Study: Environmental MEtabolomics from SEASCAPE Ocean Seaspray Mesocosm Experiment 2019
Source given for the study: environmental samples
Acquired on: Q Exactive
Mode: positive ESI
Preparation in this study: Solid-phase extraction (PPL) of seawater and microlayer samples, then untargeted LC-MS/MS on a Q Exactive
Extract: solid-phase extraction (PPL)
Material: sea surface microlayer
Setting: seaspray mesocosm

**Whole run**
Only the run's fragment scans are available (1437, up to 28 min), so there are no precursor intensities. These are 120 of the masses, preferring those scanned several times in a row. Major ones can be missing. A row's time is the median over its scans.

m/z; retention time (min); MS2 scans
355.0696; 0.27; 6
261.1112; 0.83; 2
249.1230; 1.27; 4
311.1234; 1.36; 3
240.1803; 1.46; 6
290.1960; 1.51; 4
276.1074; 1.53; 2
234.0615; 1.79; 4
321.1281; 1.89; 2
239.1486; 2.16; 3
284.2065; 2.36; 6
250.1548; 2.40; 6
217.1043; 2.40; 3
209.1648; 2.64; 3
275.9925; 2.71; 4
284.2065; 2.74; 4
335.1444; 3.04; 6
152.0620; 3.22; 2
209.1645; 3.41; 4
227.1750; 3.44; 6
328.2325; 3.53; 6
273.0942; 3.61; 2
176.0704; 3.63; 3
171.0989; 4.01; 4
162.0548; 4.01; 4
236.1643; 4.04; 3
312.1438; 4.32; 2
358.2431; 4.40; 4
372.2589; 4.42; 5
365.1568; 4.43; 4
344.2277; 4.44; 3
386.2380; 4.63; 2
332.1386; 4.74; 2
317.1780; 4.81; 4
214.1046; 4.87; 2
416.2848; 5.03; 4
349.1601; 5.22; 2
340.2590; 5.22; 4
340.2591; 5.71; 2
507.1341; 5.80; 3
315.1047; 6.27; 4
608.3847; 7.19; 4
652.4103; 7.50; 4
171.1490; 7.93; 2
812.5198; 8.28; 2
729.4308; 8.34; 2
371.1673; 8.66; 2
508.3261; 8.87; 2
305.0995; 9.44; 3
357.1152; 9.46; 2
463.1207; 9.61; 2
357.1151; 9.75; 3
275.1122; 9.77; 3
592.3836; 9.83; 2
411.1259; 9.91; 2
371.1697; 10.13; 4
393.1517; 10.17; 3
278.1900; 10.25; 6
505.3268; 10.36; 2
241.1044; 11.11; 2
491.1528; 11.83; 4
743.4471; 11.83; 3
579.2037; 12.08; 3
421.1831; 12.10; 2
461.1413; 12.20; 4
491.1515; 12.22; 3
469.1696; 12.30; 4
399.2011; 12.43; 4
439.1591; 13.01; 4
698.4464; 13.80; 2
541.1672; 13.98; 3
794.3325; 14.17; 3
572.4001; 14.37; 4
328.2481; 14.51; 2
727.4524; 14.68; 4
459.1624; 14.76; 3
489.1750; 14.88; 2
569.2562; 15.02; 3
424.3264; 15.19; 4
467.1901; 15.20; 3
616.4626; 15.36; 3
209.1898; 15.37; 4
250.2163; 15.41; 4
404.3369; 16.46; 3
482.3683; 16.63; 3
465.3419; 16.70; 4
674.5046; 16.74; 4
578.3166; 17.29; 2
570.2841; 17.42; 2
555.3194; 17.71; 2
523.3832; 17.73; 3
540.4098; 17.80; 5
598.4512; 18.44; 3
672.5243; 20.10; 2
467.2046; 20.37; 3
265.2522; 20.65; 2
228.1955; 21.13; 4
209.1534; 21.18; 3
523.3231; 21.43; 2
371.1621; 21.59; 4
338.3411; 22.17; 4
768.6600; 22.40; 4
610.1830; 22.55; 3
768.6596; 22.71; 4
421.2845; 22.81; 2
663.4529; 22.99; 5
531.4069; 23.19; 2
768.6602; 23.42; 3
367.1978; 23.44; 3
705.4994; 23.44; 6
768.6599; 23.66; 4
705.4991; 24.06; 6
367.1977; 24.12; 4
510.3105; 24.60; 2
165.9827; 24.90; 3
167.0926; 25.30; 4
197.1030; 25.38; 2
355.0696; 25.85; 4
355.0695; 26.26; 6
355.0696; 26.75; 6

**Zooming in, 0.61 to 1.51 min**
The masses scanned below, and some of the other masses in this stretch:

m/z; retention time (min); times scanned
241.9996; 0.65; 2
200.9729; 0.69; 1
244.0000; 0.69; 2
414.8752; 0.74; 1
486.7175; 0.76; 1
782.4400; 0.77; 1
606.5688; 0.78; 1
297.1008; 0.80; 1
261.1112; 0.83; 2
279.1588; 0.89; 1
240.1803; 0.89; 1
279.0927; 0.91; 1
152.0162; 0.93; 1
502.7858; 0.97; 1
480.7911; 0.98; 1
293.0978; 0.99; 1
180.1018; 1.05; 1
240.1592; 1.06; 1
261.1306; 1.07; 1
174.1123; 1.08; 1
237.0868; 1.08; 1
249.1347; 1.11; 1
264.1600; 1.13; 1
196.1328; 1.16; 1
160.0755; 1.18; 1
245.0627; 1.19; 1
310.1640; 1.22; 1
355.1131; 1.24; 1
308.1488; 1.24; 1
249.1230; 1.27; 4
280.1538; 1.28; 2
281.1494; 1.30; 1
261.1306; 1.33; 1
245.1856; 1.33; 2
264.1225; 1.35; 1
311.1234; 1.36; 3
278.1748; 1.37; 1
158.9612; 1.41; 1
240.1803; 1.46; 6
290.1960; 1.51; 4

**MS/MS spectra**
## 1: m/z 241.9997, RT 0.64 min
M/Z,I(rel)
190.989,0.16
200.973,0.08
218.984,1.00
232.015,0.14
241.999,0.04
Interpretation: Reads as inorganic or metal-containing ion.

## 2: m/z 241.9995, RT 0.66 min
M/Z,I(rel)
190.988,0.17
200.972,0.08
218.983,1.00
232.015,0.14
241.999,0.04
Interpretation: Reads as inorganic or metal-containing ion.

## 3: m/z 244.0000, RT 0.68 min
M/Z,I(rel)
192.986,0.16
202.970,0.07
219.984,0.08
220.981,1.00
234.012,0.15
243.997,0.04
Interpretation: Reads as inorganic or metal-containing ion.

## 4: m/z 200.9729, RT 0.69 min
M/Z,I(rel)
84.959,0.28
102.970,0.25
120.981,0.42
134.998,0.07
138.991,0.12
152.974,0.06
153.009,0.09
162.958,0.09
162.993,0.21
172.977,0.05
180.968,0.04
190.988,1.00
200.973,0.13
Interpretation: Likely calcium adduct ion: CaC8H3NO3+.

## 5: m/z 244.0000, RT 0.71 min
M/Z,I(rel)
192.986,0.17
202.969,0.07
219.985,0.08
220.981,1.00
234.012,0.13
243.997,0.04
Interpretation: Reads as inorganic or metal-containing ion.

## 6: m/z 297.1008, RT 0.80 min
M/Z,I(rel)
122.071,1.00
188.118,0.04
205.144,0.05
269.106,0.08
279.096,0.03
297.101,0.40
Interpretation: Tentative composition C12H17N4O3S+.
Annotated peaks:
m/z 297.101 precursor
m/z 269.106 C11H17N4O2S+ (loss of CO)
m/z 205.144 C11H17N4+ (loss of CO3S)
m/z 188.118 C11H14N3+ (loss of CH3NO3S)
m/z 122.071 C6H8N3+ (loss of C6H9NO3S)

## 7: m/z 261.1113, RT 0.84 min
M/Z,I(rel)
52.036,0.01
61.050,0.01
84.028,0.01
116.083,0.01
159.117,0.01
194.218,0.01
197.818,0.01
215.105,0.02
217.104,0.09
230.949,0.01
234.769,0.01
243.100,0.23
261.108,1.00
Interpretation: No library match. Formula: undetermined. Neutral losses: H2O to 243.100, CH2O2 to 215.105. Small ions: 159.117 C12H15+.

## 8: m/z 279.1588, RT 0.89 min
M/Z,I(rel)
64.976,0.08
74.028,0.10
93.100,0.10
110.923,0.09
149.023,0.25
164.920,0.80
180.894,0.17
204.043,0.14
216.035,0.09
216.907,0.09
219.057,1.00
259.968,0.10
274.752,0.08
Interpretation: Ion formula C16H23O4+; adduct and structure open. A better scan would help confirm this.

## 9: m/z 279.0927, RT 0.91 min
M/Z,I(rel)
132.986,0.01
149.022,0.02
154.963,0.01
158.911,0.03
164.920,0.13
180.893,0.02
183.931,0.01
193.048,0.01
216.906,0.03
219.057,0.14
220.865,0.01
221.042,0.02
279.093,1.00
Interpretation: Ion formula C18H16OP+; adduct and structure open.

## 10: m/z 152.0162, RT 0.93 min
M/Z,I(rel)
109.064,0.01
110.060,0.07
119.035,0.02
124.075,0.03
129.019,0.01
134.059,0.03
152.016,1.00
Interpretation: Tentative composition C7H6NOS+.

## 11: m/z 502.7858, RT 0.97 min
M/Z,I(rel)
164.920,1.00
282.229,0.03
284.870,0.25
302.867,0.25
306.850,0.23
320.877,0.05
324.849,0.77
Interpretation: Reads as inorganic or metal-containing ion.

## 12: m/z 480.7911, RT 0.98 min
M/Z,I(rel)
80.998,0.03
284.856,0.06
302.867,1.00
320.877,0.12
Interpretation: Reads as inorganic or metal-containing ion.

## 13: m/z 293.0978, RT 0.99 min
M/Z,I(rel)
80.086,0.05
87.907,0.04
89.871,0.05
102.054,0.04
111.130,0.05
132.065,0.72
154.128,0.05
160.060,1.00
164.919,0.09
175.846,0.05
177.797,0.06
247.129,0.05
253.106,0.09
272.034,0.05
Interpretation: Likely EDTA, O=C(O)CN(CCN(CC(=O)O)CC(=O)O)CC(=O)O (C10H16N2O8, [M+H]+). A better scan would help confirm this.
Annotated peaks:
m/z 160.060 C6H10NO4+ from *CCN(CC(=O)O)CC(=O)O
m/z 132.065 C5H10NO3+ (loss of C5H7NO5)
Structure candidates for C10H16N2O8 [M+H]+, most likely first:
EDTA, O=C(O)CN(CCN(CC(=O)O)CC(=O)O)CC(=O)O, p=0.88
none of these, p=0.12

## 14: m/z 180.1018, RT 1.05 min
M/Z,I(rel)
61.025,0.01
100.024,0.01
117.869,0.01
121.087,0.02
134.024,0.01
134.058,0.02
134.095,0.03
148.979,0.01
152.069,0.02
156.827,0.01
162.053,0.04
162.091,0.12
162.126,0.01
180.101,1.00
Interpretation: C10H14NO2+; most likely C10H13NO2 as [M+H]+. No structure assigned. A better scan would help confirm this.
Annotated peaks:
m/z 180.101 precursor
m/z 162.091 C10H12NO+ (loss of H2O)
m/z 134.095 C9H12N+ (loss of CH2O2)
m/z 121.087 C8H11N+•

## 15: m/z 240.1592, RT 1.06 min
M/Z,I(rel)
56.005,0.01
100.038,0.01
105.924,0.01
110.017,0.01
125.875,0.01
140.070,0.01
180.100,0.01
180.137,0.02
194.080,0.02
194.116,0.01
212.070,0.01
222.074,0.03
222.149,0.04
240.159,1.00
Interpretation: Ion formula C13H22NO3+; adduct and structure open.

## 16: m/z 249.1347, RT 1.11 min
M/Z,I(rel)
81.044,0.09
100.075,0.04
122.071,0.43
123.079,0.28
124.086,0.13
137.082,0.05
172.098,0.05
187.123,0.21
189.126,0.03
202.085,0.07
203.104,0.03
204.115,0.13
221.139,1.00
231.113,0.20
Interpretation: C12H17N4O2+; most likely C12H16N4O2 as [M+H]+. No structure assigned. Class: Diazines. A better scan would help confirm this.
Annotated peaks:
m/z 137.082 C6H9N4+ (loss of C6H8O2)
m/z 124.086 C6H10N3+ (loss of C6H7NO2)
m/z 123.079 C6H9N3+•
m/z 122.071 C6H8N3+ (loss of C6H9NO2)
m/z 100.075 C5H10NO+ (loss of C7H7N3O)
m/z 81.044 C4H5N2+ (loss of C8H12N2O2)
Structure candidates for C12H16N4O2 [M+H]+, most likely first:
CC(=CC=CO)N(C=O)Cc1cnc(C)nc1N (in silico), p=0.11
none of these, p=0.89

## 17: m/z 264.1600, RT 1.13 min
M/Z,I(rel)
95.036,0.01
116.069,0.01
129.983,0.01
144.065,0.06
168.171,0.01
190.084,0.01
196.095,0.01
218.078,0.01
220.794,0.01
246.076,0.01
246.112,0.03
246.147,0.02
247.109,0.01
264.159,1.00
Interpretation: Tentative composition C15H22NO3+. A better scan would help confirm this.

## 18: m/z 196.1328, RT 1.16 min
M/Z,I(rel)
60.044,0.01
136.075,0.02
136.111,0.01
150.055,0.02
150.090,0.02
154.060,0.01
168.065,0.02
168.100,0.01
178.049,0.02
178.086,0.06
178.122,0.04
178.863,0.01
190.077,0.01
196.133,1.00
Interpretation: Ion formula C11H18NO2+; adduct and structure open.

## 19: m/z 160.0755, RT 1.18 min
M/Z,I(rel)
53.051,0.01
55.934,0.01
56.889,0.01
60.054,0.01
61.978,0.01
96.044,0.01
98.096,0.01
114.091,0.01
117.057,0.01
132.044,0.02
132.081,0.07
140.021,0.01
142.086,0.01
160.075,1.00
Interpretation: C10H10NO+; most likely C10H9NO as [M+H]+. No structure assigned.
Annotated peaks:
m/z 160.075 precursor
m/z 132.081 C9H10N+ (loss of CO)
m/z 132.044 C8H6NO+ (loss of C2H4)
m/z 96.044 C5H6NO+ (loss of C5H4)
Structure candidates for C10H9NO [M+H]+, most likely first:
Echinopsine, Cn1ccc(=O)c2ccccc21, p=0.05
2-azatricyclo[5.3.1.04,11]undeca-1(10),7(11),8-trien-3-one, O=C1Nc2cccc3c2C1CC3, p=0.04
1-ethenylindol-3-ol, C=Cn1cc(O)c2ccccc21, p=0.03
none of these, p=0.88

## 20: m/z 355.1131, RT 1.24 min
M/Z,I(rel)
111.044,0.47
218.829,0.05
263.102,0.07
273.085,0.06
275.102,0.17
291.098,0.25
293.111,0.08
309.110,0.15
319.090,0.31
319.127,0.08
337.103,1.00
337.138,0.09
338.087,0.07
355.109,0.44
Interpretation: C15H19N2O8+; most likely C15H18N2O8 as [M+H]+. No structure assigned. A better scan would help confirm this.
Annotated peaks:
m/z 355.109 precursor
m/z 337.103 C15H17N2O7+ (loss of H2O)
m/z 291.098 C14H15N2O5+ (loss of CH2O2 + H2O)
m/z 275.102 C14H15N2O4+ (loss of CH4O4)
m/z 263.102 C13H15N2O4+ (loss of C2H4O4)
m/z 111.044 C6H7O2+
Structure candidates for C15H18N2O8 [M+H]+, most likely first:
O=C(O)CCCC(NC=CC1=CC(C(=O)O)=NC(C(=O)O)C1)C(=O)O (in silico), p=0.06
Nc1c(CC(=O)O)c(N)c(CC(=O)O)c(CC(=O)O)c1CCC(=O)O, p=0.03
Nc1c(CCC(=O)O)c(CC(=O)O)c(N)c(CC(=O)O)c1CC(=O)O, p=0.03
none of these, p=0.88

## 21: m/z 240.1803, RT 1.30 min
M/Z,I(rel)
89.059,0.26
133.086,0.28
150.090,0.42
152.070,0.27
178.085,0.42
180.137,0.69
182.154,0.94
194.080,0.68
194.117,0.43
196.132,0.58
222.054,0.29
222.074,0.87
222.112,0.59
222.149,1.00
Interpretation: Tentative composition C10H26NO5+. A better scan would help confirm this.

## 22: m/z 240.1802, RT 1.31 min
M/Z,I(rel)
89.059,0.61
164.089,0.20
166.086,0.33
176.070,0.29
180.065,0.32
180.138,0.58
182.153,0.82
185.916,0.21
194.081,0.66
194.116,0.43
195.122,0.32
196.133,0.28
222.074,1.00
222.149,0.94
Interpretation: Tentative composition C10H26NO5+. A better scan would help confirm this.

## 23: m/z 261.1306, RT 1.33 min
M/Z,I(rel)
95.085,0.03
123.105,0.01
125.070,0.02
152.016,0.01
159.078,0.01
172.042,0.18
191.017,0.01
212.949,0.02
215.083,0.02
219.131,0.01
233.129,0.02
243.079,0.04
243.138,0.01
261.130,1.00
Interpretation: Ion formula C10H22NaO6+; adduct and structure open. Another ion of the same compound would help confirm this.

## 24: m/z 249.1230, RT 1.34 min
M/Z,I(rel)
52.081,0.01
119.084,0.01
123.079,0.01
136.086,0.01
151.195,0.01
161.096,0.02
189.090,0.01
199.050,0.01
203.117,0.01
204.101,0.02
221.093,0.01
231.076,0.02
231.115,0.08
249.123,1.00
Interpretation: Tentative composition C13H17N2O3+.

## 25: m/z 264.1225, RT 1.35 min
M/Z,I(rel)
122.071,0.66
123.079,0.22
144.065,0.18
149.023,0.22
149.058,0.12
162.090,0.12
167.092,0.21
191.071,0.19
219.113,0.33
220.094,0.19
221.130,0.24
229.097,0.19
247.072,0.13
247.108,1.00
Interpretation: Ion formula C14H18NO4+; adduct and structure open. A better scan would help confirm this. Some main peaks are unassigned, so the spectrum may be mixed.

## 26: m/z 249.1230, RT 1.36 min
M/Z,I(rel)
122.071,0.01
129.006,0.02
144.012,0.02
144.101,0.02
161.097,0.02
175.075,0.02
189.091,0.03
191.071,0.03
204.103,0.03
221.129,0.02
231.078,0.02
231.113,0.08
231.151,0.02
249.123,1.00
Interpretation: Tentative composition C13H17N2O3+.

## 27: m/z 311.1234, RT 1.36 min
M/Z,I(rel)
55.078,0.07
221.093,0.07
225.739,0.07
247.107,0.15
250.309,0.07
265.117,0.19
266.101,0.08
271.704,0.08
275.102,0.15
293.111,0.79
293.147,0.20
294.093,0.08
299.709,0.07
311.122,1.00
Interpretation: Ion formula C14H19N2O6+; adduct and structure open. A better scan would help confirm this.

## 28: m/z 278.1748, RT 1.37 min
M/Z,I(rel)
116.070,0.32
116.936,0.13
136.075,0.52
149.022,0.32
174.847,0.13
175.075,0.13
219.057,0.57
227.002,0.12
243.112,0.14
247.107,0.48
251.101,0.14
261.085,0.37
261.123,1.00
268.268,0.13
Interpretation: C16H24NO3+; most likely C16H23NO3 as [M+H]+. No structure assigned. Some main peaks are unassigned, so the spectrum may be mixed.

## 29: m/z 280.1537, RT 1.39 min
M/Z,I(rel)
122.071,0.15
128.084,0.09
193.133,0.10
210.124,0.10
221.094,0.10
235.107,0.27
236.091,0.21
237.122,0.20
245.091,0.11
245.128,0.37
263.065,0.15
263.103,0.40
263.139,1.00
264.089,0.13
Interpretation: Reads as metal adduct ion.

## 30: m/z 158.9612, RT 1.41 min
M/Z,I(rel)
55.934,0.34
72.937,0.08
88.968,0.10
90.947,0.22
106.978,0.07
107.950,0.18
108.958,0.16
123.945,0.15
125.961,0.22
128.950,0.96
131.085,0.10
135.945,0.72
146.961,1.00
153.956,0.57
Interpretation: Reads as inorganic or metal-containing ion.

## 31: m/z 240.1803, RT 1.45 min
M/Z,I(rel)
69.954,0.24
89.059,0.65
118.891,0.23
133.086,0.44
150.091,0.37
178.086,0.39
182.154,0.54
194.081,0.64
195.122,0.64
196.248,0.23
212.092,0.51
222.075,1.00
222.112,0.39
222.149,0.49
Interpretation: Tentative composition C10H26NO5+. A better scan would help confirm this.

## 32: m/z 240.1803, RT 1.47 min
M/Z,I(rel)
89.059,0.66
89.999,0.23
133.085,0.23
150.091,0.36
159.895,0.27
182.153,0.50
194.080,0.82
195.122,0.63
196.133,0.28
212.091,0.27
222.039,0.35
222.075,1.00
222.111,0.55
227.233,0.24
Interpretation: Tentative composition C10H26NO5+. A better scan would help confirm this.

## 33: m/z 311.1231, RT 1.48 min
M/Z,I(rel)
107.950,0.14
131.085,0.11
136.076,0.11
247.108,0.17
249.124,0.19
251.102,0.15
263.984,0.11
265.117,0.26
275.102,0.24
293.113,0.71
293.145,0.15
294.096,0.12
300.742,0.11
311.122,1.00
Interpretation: C14H19N2O6+; most likely C14H18N2O6 as [M+H]+. No structure assigned.
Annotated peaks:
m/z 311.122 precursor
m/z 294.096 C14H16NO6+ (loss of NH3)
m/z 293.113 C14H17N2O5+ (loss of H2O)
m/z 275.102 C14H15N2O4+ (loss of 2 H2O)
m/z 265.117 C13H17N2O4+ (loss of CH2O2)
m/z 251.102 C12H15N2O4+ (loss of C2H4O2)
m/z 247.108 C13H15N2O3+ (loss of CH2O2 + H2O)
m/z 136.076 C8H10NO+ (loss of C6H9NO5)
m/z 131.085 C10H11+ (loss of C4H8N2O6)

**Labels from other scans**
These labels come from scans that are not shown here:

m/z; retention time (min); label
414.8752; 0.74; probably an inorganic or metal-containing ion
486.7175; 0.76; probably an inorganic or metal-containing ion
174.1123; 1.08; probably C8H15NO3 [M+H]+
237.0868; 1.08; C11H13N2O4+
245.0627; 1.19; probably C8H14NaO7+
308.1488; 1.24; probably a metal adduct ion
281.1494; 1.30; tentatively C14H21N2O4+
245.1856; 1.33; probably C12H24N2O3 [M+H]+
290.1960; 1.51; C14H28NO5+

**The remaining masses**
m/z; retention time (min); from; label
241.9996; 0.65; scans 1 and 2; probably an inorganic or metal-containing ion
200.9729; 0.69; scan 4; probably a calcium adduct ion
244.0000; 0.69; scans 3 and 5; probably an inorganic or metal-containing ion
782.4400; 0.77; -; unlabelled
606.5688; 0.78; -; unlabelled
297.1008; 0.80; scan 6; tentatively C12H17N4O3S+
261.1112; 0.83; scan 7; unlabelled
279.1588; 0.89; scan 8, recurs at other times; probably C16H23O4+ (perhaps background, or a peak's tail)
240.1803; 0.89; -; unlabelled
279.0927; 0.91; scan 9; probably C18H16OP+
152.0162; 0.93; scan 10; tentatively C7H6NOS+
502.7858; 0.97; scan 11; probably an inorganic or metal-containing ion
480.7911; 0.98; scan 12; probably an inorganic or metal-containing ion
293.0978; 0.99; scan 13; likely EDTA, C10H16N2O8 [M+H]+, usually a lab contaminant
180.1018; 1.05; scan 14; probably C10H13NO2 [M+H]+
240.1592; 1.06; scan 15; probably C13H22NO3+
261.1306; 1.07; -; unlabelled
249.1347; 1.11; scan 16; probably C12H16N4O2 [M+H]+
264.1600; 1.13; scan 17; tentatively C15H22NO3+
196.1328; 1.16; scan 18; probably C11H18NO2+
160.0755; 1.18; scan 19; probably C10H9NO [M+H]+
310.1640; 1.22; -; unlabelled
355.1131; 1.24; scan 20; probably C15H18N2O8 [M+H]+
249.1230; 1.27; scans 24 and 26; tentatively C13H17N2O3+
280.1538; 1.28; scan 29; probably a metal adduct ion
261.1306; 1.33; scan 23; probably C10H22NaO6+
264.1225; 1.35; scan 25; probably C14H18NO4+ (the spectrum may be mixed)
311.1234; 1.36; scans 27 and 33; probably C14H18N2O6 [M+H]+
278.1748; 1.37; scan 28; probably C16H23NO3 [M+H]+ (the spectrum may be mixed)
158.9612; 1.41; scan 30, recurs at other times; probably an inorganic or metal-containing ion (perhaps background, or a peak's tail)
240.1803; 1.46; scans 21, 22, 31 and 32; tentatively C10H26NO5+